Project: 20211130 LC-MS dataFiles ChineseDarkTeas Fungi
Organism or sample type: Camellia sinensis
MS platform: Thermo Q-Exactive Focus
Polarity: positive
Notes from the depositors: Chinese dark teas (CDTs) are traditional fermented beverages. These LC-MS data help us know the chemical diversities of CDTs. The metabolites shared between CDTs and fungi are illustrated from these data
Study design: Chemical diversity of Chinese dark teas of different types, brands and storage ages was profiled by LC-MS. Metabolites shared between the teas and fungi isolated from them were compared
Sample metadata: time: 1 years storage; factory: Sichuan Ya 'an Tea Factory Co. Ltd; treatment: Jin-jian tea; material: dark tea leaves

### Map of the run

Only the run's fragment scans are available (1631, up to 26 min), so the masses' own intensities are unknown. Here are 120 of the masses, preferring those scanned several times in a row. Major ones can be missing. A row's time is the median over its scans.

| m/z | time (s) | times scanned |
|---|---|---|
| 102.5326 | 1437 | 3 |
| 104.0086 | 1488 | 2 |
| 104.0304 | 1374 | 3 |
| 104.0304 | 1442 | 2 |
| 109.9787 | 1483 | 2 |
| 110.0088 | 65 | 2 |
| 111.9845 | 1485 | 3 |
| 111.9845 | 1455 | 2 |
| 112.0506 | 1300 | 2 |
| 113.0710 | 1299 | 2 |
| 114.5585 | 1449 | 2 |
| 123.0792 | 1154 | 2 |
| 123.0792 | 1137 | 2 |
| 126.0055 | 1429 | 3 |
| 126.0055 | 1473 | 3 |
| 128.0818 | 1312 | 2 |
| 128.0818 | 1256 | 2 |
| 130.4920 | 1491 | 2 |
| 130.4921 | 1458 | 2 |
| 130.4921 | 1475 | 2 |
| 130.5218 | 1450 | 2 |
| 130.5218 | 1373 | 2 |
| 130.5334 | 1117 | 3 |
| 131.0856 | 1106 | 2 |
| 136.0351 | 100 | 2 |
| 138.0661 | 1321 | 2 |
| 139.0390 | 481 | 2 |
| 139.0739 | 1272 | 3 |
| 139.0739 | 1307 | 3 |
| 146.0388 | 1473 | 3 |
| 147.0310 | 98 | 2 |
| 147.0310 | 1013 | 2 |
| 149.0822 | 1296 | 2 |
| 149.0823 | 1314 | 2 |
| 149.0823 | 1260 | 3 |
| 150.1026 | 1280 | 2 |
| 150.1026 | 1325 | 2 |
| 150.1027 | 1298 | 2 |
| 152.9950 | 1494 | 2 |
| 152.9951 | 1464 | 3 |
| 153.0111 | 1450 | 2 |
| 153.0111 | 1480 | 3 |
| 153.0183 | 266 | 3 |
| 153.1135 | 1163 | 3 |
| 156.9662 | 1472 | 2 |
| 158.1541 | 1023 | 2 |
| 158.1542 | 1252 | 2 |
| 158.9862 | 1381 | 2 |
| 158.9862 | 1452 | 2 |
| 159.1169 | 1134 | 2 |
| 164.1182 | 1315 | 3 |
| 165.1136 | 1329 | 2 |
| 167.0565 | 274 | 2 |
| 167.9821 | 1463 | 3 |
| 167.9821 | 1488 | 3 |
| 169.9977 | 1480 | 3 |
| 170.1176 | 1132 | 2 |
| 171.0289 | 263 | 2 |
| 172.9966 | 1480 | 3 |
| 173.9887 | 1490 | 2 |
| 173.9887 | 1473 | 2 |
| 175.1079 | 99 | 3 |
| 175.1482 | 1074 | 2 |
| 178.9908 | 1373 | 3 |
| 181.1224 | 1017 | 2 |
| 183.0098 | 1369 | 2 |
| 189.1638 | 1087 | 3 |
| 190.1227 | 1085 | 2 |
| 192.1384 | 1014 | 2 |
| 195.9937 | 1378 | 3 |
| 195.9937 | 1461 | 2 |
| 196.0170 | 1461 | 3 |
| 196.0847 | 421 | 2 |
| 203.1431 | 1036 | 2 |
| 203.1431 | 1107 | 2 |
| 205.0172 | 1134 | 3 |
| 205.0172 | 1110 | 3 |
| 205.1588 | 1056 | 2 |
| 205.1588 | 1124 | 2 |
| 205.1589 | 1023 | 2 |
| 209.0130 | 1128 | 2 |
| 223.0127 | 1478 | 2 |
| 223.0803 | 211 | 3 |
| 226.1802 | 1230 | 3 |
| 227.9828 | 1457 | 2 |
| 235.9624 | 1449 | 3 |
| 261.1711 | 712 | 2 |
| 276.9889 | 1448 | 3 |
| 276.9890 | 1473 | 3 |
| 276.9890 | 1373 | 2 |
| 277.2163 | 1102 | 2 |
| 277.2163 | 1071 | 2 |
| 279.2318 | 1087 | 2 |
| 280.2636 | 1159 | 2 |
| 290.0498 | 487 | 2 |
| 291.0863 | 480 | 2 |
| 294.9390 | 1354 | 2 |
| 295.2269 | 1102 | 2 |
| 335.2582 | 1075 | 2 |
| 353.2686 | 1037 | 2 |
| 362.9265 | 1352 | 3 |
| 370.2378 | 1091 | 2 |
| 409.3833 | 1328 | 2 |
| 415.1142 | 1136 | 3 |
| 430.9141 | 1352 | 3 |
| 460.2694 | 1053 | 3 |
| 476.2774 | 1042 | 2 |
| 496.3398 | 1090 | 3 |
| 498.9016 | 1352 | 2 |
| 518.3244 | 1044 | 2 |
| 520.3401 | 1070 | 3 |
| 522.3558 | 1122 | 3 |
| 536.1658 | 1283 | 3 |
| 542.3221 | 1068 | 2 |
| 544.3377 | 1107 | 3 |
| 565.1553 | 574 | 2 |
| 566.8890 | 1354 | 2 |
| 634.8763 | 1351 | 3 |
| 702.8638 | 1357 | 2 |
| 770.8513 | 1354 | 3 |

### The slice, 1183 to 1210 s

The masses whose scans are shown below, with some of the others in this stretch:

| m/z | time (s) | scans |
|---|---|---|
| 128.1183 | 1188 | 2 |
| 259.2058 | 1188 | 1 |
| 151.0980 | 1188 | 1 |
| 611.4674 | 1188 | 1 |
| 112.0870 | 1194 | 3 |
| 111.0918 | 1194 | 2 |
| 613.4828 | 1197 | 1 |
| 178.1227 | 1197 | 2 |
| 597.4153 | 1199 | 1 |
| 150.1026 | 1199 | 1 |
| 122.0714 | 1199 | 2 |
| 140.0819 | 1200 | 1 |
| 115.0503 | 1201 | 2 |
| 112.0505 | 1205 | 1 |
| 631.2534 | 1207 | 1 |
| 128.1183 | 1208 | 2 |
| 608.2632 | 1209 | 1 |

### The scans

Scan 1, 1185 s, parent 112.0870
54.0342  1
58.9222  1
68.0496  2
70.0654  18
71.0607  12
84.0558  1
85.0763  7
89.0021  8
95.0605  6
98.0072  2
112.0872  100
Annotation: Composition C5H10N3+; not identified further. (p = 1.00). Class: Azoles.
Assigned peaks:
112.0872 precursor
95.0605 C5H7N2+ (NH3 lost)
85.0763 C4H9N2+ (HCN lost)
84.0558 C3H6N3+ (C2H4 lost)
71.0607 C3H7N2+ (C2H3N lost)
70.0654 C4H8N+ (CH2N2 lost)
68.0496 C4H6N+ (CH4N2 lost)
54.0342 C3H4N+ (C2H6N2 lost)

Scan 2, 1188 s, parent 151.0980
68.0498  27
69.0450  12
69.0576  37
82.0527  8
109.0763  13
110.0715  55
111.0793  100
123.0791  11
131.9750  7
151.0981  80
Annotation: Composition C7H11N4+; not identified further. (p = 0.99).
Assigned peaks:
151.0981 precursor
123.0791 C6H9N3+•
110.0715 C5H8N3+ (C2H3N lost)
109.0763 C6H9N2+ (CH2N2 lost)
69.0450 C3H5N2+ (C4H6N2 lost)
68.0498 C4H6N+ (C3H5N3 lost)

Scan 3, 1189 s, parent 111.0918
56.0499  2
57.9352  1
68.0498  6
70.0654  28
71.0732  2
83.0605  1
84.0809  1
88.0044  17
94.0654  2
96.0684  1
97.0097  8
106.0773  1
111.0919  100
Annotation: Composition C6H11N2+; not identified further. (p = 1.00).
Assigned peaks:
111.0919 precursor
94.0654 C6H8N+ (NH3 lost)
84.0809 C5H10N+ (HCN lost)
70.0654 C4H8N+ (C2H3N lost)
68.0498 C4H6N+ (C2H5N lost)
56.0499 C3H6N+ (C3H5N lost)

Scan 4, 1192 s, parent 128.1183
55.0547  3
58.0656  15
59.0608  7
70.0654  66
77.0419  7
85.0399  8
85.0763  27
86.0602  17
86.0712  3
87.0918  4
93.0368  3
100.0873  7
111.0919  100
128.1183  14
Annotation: Ion C6H14N3+, likely [M+H]+ of C6H13N3; structure open. (p = 0.89).
Candidates for C6H13N3 [M+H]+, with the chance of each:
2-(2-methyl-4,5-dihydroimidazol-1-yl)ethanamine, CC1=NCCN1CCN, p=0.23
(2-methyl-1,4,5,6-tetrahydropyrimidin-6-yl)methanamine, CC1=NCCC(CN)N1, p=0.06
2,6-dimethyl-1,4,5,6-tetrahydropyrimidin-4-amine, CC1=NC(N)CC(C)N1, p=0.04
other, p=0.67
Assigned peaks:
128.1183 precursor
111.0919 C6H11N2+ (NH3 lost)
100.0873 C4H10N3+ (C2H4 lost)
85.0763 C4H9N2+ (C2H5N lost)
70.0654 C4H8N+ (C2H6N2 lost)
59.0608 C2H7N2+ (C4H7N lost)
58.0656 C3H8N+ (C3H6N2 lost)

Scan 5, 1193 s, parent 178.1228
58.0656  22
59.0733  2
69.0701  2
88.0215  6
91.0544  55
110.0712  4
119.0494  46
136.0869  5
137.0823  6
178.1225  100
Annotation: Composition C11H16NO+; not identified further. (p = 1.00).
Candidates for C11H16NO [M]+, with the chance of each:
trimethyl(phenacyl)azanium, C[N+](C)(C)CC(=O)c1ccccc1, p=0.45
(4-formylphenyl)methyl-trimethylazanium, C[N+](C)(C)Cc1ccc(C=O)cc1, p=0.07
trimethyl-(2-oxo-1-phenylethyl)azanium, C[N+](C)(C)C(C=O)c1ccccc1, p=0.04
other, p=0.44
Assigned peaks:
178.1225 precursor
119.0494 C8H7O+ (C3H9N lost)
91.0544 C7H7+ (C4H9NO lost)
58.0656 C3H8N+

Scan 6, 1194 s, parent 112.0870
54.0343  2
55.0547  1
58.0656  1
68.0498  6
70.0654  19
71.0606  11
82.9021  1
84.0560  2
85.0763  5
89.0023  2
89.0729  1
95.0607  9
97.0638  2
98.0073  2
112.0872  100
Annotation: Composition C5H10N3+; not identified further. (p = 1.00).
Assigned peaks:
112.0872 precursor
95.0607 C5H7N2+ (NH3 lost)
85.0763 C4H9N2+ (HCN lost)
84.0560 C3H6N3+ (C2H4 lost)
71.0606 C3H7N2+ (C2H3N lost)
70.0654 C4H8N+ (CH2N2 lost)
68.0498 C4H6N+ (CH4N2 lost)
58.0656 C3H8N+ (C2H2N2 lost)
55.0547 C4H7+ (CH3N3 lost)
54.0343 C3H4N+ (C2H6N2 lost)

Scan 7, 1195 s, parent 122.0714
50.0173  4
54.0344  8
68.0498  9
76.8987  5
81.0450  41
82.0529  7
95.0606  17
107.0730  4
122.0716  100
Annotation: Composition C6H8N3+; not identified further. (p = 1.00).
Assigned peaks:
122.0716 precursor
95.0606 C5H7N2+ (HCN lost)
81.0450 C4H5N2+ (C2H3N lost)
68.0498 C4H6N+ (C2H2N2 lost)
54.0344 C3H4N+ (C3H4N2 lost)

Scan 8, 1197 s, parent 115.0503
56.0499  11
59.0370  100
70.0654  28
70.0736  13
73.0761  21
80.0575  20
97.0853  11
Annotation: Composition C4H7N2O2+; not identified further. (p = 0.91).
Candidates for C4H6N2O2 [M+H]+, with the chance of each:
2,5-Diketopiperazine, OC1=NCC(O)=NC1, p=0.31
other, p=0.69
Assigned peaks:
56.0499 C3H6N+ (CHNO2 lost)

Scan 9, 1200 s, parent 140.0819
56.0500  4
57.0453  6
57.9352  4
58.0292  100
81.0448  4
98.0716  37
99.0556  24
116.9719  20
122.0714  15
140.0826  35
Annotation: Ion C6H10N3O+, likely [M+H]+ of C6H9N3O; structure open. (p = 0.88).
Candidates for C6H9N3O [M+H]+, with the chance of each:
2-methoxy-4,6-dimethyl-1,3,5-triazine, COc1nc(C)nc(C)n1, p=0.15
other, p=0.85
Assigned peaks:
140.0826 precursor
122.0714 C6H8N3+ (H2O lost)
99.0556 C4H7N2O+ (C2H3N lost)
98.0716 C4H8N3+ (C2H2O lost)
81.0448 C4H5N2+ (C2H5NO lost)
58.0292 C2H4NO+ (C4H6N2 lost)
57.0453 C2H5N2+ (C4H5NO lost)
56.0500 C3H6N+ (C3H4N2O lost)

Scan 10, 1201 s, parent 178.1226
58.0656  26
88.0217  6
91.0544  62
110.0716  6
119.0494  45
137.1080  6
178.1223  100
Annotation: Composition C11H16NO+; not identified further. (p = 1.00).
Candidates for C11H16NO [M]+, with the chance of each:
trimethyl(phenacyl)azanium, C[N+](C)(C)CC(=O)c1ccccc1, p=0.45
(4-formylphenyl)methyl-trimethylazanium, C[N+](C)(C)Cc1ccc(C=O)cc1, p=0.07
trimethyl-(2-oxo-1-phenylethyl)azanium, C[N+](C)(C)C(C=O)c1ccccc1, p=0.04
other, p=0.44
Assigned peaks:
178.1223 precursor
119.0494 C8H7O+ (C3H9N lost)
91.0544 C7H7+ (C4H9NO lost)
58.0656 C3H8N+

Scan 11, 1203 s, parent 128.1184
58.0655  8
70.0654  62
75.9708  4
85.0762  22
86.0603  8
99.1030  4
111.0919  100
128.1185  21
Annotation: Composition C6H14N3+; not identified further. (p = 1.00).
Candidates for C6H13N3 [M+H]+, with the chance of each:
(2-methyl-1,4,5,6-tetrahydropyrimidin-6-yl)methanamine, CC1=NCCC(CN)N1, p=0.12
3-(3-aminopropylamino)propanenitrile, N#CCCNCCCN, p=0.06
other, p=0.82
Assigned peaks:
128.1185 precursor
111.0919 C6H11N2+ (NH3 lost)
85.0762 C4H9N2+ (C2H5N lost)
70.0654 C4H8N+ (C2H6N2 lost)
58.0655 C3H8N+ (C3H6N2 lost)

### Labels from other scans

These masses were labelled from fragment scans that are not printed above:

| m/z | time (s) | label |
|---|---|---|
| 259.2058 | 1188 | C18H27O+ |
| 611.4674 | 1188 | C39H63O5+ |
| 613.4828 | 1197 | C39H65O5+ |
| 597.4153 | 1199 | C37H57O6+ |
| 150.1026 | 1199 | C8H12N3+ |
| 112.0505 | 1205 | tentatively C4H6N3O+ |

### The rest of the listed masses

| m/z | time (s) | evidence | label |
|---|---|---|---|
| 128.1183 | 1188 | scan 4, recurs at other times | probably C6H13N3 [M+H]+ (perhaps background, or a peak's tail) |
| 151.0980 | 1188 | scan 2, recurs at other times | C7H11N4+ (perhaps background, or a peak's tail) |
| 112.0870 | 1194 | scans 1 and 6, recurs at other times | C5H10N3+ (perhaps background, or a peak's tail) |
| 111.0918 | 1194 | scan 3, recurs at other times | C6H11N2+ (perhaps background, or a peak's tail) |
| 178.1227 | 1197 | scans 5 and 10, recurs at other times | C11H16NO+ (perhaps background, or a peak's tail) |
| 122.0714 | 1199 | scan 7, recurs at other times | C6H8N3+ (perhaps background, or a peak's tail) |
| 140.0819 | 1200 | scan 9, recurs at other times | probably C6H9N3O [M+H]+ (perhaps background, or a peak's tail) |
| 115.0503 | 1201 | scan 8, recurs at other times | C4H7N2O2+ (perhaps background, or a peak's tail) |
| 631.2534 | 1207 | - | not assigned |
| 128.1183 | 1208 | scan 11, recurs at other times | C6H14N3+ (perhaps background, or a peak's tail) |
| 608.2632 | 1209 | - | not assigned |